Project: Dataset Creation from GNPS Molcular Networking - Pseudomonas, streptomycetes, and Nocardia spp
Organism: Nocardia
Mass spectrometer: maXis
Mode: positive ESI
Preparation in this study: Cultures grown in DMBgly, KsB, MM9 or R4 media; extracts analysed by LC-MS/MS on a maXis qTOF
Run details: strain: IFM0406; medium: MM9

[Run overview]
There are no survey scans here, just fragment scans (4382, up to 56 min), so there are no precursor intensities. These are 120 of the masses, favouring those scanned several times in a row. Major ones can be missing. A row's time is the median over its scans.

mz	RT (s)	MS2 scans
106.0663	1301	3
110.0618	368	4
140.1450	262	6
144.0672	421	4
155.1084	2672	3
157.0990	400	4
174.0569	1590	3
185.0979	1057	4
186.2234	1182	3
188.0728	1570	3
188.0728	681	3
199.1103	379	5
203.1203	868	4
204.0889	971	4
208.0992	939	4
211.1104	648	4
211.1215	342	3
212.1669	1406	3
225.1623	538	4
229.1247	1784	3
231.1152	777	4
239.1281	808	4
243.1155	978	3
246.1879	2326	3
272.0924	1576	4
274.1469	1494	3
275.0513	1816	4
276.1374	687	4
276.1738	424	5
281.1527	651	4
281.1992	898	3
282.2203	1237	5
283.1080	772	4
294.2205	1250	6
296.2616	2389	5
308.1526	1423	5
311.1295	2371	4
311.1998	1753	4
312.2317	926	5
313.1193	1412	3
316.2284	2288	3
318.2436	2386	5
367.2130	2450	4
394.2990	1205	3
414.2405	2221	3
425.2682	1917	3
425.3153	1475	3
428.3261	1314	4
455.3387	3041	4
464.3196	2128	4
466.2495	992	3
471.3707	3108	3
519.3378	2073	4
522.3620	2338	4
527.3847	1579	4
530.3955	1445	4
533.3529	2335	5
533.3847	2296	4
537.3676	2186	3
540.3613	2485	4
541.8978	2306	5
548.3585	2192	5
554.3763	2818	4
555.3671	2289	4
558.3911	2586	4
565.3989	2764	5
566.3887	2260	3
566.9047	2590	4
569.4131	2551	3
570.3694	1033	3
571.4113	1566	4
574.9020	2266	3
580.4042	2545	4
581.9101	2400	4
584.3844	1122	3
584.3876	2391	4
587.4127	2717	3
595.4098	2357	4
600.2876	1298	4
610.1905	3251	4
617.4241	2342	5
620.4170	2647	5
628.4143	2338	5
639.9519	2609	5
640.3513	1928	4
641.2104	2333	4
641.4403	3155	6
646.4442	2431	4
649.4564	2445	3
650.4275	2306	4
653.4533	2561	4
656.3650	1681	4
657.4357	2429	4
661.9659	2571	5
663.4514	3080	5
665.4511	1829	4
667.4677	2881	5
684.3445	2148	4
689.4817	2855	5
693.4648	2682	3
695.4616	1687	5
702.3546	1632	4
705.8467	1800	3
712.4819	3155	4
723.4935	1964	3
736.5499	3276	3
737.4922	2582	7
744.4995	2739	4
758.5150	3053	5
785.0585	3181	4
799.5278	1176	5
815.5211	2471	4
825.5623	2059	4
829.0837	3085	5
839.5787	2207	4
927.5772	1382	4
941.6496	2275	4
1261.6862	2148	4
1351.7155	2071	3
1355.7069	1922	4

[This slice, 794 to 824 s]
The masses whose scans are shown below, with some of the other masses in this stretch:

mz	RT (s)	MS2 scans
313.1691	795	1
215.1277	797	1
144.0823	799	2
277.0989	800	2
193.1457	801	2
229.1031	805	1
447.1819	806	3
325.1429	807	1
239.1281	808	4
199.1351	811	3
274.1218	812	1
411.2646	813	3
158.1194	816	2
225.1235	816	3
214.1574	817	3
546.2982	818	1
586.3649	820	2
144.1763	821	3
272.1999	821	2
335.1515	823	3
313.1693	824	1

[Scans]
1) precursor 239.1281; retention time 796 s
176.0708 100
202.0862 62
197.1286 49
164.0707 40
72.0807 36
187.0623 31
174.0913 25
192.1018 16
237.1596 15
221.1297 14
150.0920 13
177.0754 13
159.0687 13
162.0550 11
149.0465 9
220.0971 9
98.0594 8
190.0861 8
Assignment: Low-mass fragments fit 72.0807 C4H10N+.

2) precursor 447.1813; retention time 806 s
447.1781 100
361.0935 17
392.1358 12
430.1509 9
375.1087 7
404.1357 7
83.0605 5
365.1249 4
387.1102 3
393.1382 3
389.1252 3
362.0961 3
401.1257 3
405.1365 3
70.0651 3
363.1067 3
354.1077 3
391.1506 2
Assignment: Losses from the precursor: NH3 to 430.1509. Tentative formulas, best first: C22H27N2O8+ 0.59; C23H31N2O3S2+ 0.30; C23H23N6O4+ 0.10. Assuming C22H27N2O8+: assigned product ions: 430.1509 C22H24NO8+, 404.1357 C20H22NO8+, 401.1257 C21H21O8+, 392.1358 C19H22NO8+, 391.1506 C19H23N2O7+, 389.1252 C20H21O8+, 387.1102 C20H19O8+, 375.1087 C19H19O8+, 365.1249 C18H21O8+, 363.1067 C18H19O8+, 361.0935 C18H17O8+, 83.0605 C4H7N2+, 70.0651 C4H8N+.

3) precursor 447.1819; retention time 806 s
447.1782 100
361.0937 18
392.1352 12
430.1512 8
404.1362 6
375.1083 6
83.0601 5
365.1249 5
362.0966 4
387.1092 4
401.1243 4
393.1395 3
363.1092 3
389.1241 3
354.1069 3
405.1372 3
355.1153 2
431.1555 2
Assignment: Losses from the precursor: NH3 to 430.1512. Low-mass fragments fit 83.0601 C4H7N2+. Tentative formulas, best first: C22H27N2O8+ 0.09.

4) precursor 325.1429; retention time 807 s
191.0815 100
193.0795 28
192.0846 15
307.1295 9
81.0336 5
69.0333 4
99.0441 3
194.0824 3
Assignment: Likely Quinoxalinedione + 2Methyl +, Cc1cc2[nH]c(=O)c(=O)n(CC(O)C(O)C(O)CO)c2cc1C (C15H20N2O6, [M+H]+). Likely class: Diazanaphthalenes.
Ranked candidates for C15H20N2O6 [M+H]+: Quinoxalinedione + 2Methyl +, Cc1cc2[nH]c(=O)c(=O)n(CC(O)C(O)C(O)CO)c2cc1C (81%); none of these (19%)
Peak assignments: 307.1295 C15H19N2O5+ (loss of H2O); 191.0815 C10H11N2O2+ (piece *n1c(=O)c(=O)[nH]c2cc(C)c(C)cc21); 81.0336 C5H5O+; 69.0333 C4H5O+

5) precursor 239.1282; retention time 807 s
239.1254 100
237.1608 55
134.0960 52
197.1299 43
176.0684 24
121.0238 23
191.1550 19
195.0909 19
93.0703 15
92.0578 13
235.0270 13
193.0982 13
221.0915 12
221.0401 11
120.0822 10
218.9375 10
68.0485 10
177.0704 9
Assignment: Low-mass fragments fit 134.0960 C9H12N+, 93.0703 C7H9+.

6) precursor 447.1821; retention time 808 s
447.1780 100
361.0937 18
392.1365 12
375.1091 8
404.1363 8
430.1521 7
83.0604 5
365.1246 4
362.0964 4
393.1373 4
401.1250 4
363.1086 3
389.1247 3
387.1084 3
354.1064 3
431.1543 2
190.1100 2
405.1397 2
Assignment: Losses from the precursor: NH3 to 430.1521. Low-mass fragments fit 83.0604 C4H7N2+. Tentative formulas, best first: C22H27N2O8+ 0.41; C26H24N4NaO2+ 0.12.

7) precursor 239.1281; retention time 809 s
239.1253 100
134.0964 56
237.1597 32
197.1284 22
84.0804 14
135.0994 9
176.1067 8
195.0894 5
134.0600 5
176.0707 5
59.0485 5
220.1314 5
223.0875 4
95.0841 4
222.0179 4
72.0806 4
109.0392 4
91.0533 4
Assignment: Low-mass fragments fit 134.0964 C9H12N+, 84.0804 C5H10N+, 72.0806 C4H10N+, 59.0485 C3H7O+.

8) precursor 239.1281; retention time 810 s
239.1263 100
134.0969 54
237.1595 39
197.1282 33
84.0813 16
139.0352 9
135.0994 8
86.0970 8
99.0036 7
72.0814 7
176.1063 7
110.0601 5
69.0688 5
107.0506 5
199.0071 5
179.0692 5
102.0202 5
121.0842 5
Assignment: Low-mass fragments fit 134.0969 C9H12N+, 86.0970 C5H12N+, 84.0813 C5H10N+, 72.0814 C4H10N+, 69.0688 C5H9+.

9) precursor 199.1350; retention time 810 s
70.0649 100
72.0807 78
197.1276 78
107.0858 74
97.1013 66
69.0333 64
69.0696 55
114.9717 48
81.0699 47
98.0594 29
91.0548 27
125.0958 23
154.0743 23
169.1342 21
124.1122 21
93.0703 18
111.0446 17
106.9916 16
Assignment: Losses from the precursor: C2H7N to 154.0743. Low-mass fragments fit 124.1122 C8H14N+, 111.0446 C6H7O2+, 107.0858 C8H11+, 93.0703 C7H9+.

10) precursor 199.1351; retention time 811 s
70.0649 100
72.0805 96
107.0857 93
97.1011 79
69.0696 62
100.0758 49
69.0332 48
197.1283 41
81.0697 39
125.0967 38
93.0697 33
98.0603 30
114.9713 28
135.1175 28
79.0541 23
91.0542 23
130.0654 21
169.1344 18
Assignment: Losses from the precursor: CH2O2 + H2O to 135.1175. Low-mass fragments fit 135.1175 C10H15+, 130.0654 C9H8N+, 125.0967 C8H13O+.

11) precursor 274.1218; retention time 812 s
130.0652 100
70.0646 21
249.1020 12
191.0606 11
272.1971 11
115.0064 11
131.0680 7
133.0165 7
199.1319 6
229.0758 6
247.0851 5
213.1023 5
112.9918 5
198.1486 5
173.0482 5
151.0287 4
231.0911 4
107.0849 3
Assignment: Low-mass fragments fit 130.0652 C9H8N+, 70.0646 C4H8N+. Tentative formulas, best first: C14H16N3O3+ 0.47.

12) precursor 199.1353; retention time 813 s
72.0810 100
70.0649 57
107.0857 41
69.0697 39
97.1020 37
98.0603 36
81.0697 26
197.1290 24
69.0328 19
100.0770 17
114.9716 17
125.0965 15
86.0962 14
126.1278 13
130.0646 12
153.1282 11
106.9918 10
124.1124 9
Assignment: Losses from the precursor: CH2O2 to 153.1282. Low-mass fragments fit 153.1282 C10H17O+, 130.0646 C9H8N+, 124.1124 C8H14N+, 97.1020 C7H13+.

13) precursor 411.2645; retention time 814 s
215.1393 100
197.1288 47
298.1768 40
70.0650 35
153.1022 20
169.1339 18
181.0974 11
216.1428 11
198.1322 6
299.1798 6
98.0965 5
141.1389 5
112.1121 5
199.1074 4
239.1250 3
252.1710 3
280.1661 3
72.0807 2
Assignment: Ion C20H35N4O5+, likely [M+H]+ of C20H34N4O5; structure open. Likely class: Polypeptides.
Peak assignments: 298.1768 C14H24N3O4+ (loss of C6H11NO); 215.1393 C10H19N2O3+ (loss of C10H16N2O2); 197.1288 C10H17N2O2+; 181.0974 C9H13N2O2+; 169.1339 C9H17N2O+; 153.1022 C8H13N2O+; 141.1389 C8H17N2+; 112.1121 C7H14N+; 98.0965 C6H12N+; 70.0650 C4H8N+

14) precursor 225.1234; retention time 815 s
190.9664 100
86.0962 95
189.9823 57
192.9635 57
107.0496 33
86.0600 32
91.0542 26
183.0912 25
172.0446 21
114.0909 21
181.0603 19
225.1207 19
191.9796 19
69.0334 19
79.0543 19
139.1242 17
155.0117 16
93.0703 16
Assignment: Low-mass fragments fit 139.1242 C8H15N2+, 93.0703 C7H9+, 91.0542 C7H7+, 86.0962 C5H12N+, 86.0600 C4H8NO+, 79.0543 C6H7+.

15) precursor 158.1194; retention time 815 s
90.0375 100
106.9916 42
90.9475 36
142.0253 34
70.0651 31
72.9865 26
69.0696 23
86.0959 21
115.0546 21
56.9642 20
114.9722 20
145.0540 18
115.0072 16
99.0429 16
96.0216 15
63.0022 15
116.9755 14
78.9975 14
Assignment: Ion formula probably C8H16NO2+. Some main peaks are unassigned, so the spectrum may be mixed.

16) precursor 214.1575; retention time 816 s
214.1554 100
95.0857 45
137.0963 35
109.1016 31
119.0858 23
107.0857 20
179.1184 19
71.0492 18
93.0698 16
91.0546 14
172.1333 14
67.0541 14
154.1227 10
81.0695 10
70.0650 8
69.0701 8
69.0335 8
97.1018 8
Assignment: Ion formula probably C10H20N3O2+. The call may need more than this one scan.
Peak assignments: 214.1554 C10H20N3O2+ precursor; 179.1184 C10H15N2O+ (loss of H2O + NH3); 172.1333 C9H18NO2+ (loss of CH2N2); 154.1227 C9H16NO+ (loss of CH4N2O); 137.0963 C9H13O+ (loss of CH7N3O); 119.0858 C9H11+; 109.1016 C8H13+ (loss of C2H7N3O2); 107.0857 C8H11+ (loss of C2H9N3O2); 97.1018 C7H13+ (loss of C3H7N3O2); 95.0857 C7H11+ (loss of C3H9N3O2); 93.0698 C7H9+ (loss of C3H11N3O2); 91.0546 C7H7+; 81.0695 C6H9+ (loss of C4H11N3O2); 71.0492 C4H7O+ (loss of C6H13N3O); 70.0650 C4H8N+ (loss of C6H12N2O2); 69.0701 C5H9+ (loss of C5H11N3O2); 69.0335 C4H5O+ (loss of C6H15N3O); 67.0541 C5H7+ (loss of C5H13N3O2)

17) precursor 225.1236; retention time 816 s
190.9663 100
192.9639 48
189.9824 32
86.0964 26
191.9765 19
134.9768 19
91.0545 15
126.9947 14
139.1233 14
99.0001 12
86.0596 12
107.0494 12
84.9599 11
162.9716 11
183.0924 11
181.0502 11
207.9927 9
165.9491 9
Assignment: Low-mass fragments fit 139.1233 C8H15N2+, 91.0545 C7H7+, 86.0964 C5H12N+, 86.0596 C4H8NO+.

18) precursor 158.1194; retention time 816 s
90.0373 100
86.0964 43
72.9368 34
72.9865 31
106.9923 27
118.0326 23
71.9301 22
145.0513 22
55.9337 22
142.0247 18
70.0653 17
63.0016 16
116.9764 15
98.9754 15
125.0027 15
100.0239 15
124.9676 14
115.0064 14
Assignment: Ion formula probably C8H16NO2+. Some main peaks are unassigned, so the spectrum may be mixed.

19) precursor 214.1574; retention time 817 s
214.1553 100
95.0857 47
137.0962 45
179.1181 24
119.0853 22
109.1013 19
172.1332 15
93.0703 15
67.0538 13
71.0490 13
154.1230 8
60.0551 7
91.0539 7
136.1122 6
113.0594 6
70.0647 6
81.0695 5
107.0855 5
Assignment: Ion formula probably C10H20N3O2+. The call may need more than this one scan.
Peak assignments: 214.1553 C10H20N3O2+ precursor; 179.1181 C10H15N2O+ (loss of H2O + NH3); 172.1332 C9H18NO2+ (loss of CH2N2); 154.1230 C9H16NO+ (loss of CH4N2O); 137.0962 C9H13O+ (loss of CH7N3O); 136.1122 C9H14N+ (loss of CH6N2O2); 119.0853 C9H11+; 113.0594 C6H9O2+ (loss of C4H11N3); 109.1013 C8H13+ (loss of C2H7N3O2); 107.0855 C8H11+ (loss of C2H9N3O2); 95.0857 C7H11+ (loss of C3H9N3O2); 93.0703 C7H9+ (loss of C3H11N3O2); 91.0539 C7H7+; 81.0695 C6H9+ (loss of C4H11N3O2); 71.0490 C4H7O+ (loss of C6H13N3O); 70.0647 C4H8N+ (loss of C6H12N2O2); 67.0538 C5H7+ (loss of C5H13N3O2)

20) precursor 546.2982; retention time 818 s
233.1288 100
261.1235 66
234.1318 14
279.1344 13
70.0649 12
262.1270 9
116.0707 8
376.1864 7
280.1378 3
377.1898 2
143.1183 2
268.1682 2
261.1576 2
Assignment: [M+H]+ of C27H39N5O7; a weak lead is CC(N)C(=O)NC(C(=O)N1CCCC1C(=O)NC(Cc1ccc(O)cc1)C(=O)N1CCCC1C(=O)O)C(C)C or something close to it. Likely class: Polypeptides.
Peak assignments: 376.1864 C19H26N3O5+ (loss of C8H14N2O2); 279.1344 C14H19N2O4+; 261.1235 C14H17N2O3+; 233.1288 C13H17N2O2+; 116.0707 C5H10NO2+; 70.0649 C4H8N+

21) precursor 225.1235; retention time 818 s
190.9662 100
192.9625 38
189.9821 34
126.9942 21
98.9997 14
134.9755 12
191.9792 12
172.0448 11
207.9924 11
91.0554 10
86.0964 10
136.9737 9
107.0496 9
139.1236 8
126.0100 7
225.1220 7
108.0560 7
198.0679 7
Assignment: Low-mass fragments fit 139.1236 C8H15N2+, 91.0554 C7H7+, 86.0964 C5H12N+.

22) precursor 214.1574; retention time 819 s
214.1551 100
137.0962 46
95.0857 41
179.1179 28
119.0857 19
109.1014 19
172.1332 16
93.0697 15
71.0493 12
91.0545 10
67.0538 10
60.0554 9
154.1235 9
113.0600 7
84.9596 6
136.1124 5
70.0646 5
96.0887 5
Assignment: Ion formula probably C10H20N3O2+. The call may need more than this one scan.
Peak assignments: 214.1551 C10H20N3O2+ precursor; 179.1179 C10H15N2O+ (loss of H2O + NH3); 172.1332 C9H18NO2+ (loss of CH2N2); 154.1235 C9H16NO+ (loss of CH4N2O); 137.0962 C9H13O+ (loss of CH7N3O); 136.1124 C9H14N+ (loss of CH6N2O2); 119.0857 C9H11+; 113.0600 C6H9O2+ (loss of C4H11N3); 109.1014 C8H13+ (loss of C2H7N3O2); 95.0857 C7H11+ (loss of C3H9N3O2); 93.0697 C7H9+ (loss of C3H11N3O2); 91.0545 C7H7+; 71.0493 C4H7O+ (loss of C6H13N3O); 70.0646 C4H8N+ (loss of C6H12N2O2); 67.0538 C5H7+ (loss of C5H13N3O2)

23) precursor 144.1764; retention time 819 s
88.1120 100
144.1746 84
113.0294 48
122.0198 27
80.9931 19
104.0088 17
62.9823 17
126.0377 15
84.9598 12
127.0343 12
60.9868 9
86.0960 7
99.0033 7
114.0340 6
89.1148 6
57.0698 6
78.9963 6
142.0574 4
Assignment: Ion formula probably C9H22N+.

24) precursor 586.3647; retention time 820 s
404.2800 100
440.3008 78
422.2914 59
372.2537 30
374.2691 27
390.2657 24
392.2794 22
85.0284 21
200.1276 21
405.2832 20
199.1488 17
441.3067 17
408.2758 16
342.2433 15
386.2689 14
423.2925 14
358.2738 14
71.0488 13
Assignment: Ion C30H52NO10+, likely [M+H]+ of C30H51NO10; structure open.
Peak assignments: 440.3008 C24H42NO6+ (loss of C6H10O4); 422.2914 C24H40NO5+ (loss of C6H12O5); 408.2758 C23H38NO5+ (loss of C7H14O5); 404.2800 C24H38NO4+ (loss of C6H14O6); 392.2794 C23H38NO4+ (loss of C7H14O6); 390.2657 C23H36NO4+ (loss of C7H16O6); 374.2691 C23H36NO3+; 358.2738 C23H36NO2+; 200.1276 C10H18NO3+; 199.1488 C15H19+; 85.0284 C4H5O2+; 71.0488 C4H7O+

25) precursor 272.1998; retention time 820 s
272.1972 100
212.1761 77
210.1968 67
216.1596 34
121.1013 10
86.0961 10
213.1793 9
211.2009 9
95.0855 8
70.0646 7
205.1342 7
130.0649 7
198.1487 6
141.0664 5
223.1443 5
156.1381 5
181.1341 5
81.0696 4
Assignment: Ion C13H26N3O3+, likely [M+H]+ of C13H25N3O3; structure open.
Peak assignments: 272.1972 C13H26N3O3+ precursor; 223.1443 C12H19N2O2+; 216.1596 C11H22NO3+ (loss of C2H4N2); 212.1761 C11H22N3O+ (loss of C2H4O2); 210.1968 C12H24N3+ (loss of CH2O3); 205.1342 C12H17N2O+; 198.1487 C11H20NO2+ (loss of C2H6N2O); 181.1341 C10H17N2O+ (loss of C3H9NO2); 156.1381 C9H18NO+ (loss of C4H8N2O2); 141.0664 C6H9N2O2+ (loss of C7H17NO); 130.0649 C9H8N+; 121.1013 C9H13+ (loss of C4H13N3O3); 95.0855 C7H11+ (loss of C6H15N3O3); 86.0961 C5H12N+ (loss of C8H14N2O3); 81.0696 C6H9+ (loss of C7H17N3O3); 70.0646 C4H8N+

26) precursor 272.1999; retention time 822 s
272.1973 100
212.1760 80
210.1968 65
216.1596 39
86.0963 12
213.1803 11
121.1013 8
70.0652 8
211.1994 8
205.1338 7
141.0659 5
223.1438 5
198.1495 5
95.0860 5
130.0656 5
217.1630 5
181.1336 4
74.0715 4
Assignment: Ion C13H26N3O3+, likely [M+H]+ of C13H25N3O3; structure open.
Peak assignments: 272.1973 C13H26N3O3+ precursor; 223.1438 C12H19N2O2+; 216.1596 C11H22NO3+ (loss of C2H4N2); 212.1760 C11H22N3O+ (loss of C2H4O2); 210.1968 C12H24N3+ (loss of CH2O3); 205.1338 C12H17N2O+; 198.1495 C11H20NO2+ (loss of C2H6N2O); 181.1336 C10H17N2O+ (loss of C3H9NO2); 141.0659 C6H9N2O2+ (loss of C7H17NO); 130.0656 C9H8N+; 121.1013 C9H13+ (loss of C4H13N3O3); 95.0860 C7H11+ (loss of C6H15N3O3); 86.0963 C5H12N+ (loss of C8H14N2O3); 70.0652 C4H8N+

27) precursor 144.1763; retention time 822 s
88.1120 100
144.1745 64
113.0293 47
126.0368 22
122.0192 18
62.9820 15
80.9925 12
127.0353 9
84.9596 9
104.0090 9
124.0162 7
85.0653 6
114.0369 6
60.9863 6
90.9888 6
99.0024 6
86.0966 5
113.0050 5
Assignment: Ion formula probably C9H22N+.

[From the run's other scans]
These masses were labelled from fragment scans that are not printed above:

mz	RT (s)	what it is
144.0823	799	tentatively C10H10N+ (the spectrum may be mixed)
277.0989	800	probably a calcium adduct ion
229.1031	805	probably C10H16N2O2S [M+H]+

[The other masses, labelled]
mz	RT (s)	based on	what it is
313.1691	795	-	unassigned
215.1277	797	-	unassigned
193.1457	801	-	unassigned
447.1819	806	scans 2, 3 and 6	unassigned
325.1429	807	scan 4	likely Quinoxalinedione + 2Methyl +, C15H20N2O6 [M+H]+
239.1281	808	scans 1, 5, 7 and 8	unassigned
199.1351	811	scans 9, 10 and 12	unassigned
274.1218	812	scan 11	unassigned
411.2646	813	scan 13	probably C20H34N4O5 [M+H]+
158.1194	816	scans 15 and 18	tentatively C8H16NO2+ (the spectrum may be mixed)
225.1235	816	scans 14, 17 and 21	unassigned
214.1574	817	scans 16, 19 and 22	tentatively C10H20N3O2+
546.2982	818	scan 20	tentatively CC(N)C(=O)NC(C(=O)N1CCCC1C(=O)NC(Cc1ccc(O)cc1)C(=O)N1CCCC1C(=O)O)C(C)C or an isomer, C27H39N5O7 [M+H]+
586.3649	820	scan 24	probably C30H51NO10 [M+H]+
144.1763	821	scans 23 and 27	tentatively C9H22N+
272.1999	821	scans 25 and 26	probably C13H25N3O3 [M+H]+
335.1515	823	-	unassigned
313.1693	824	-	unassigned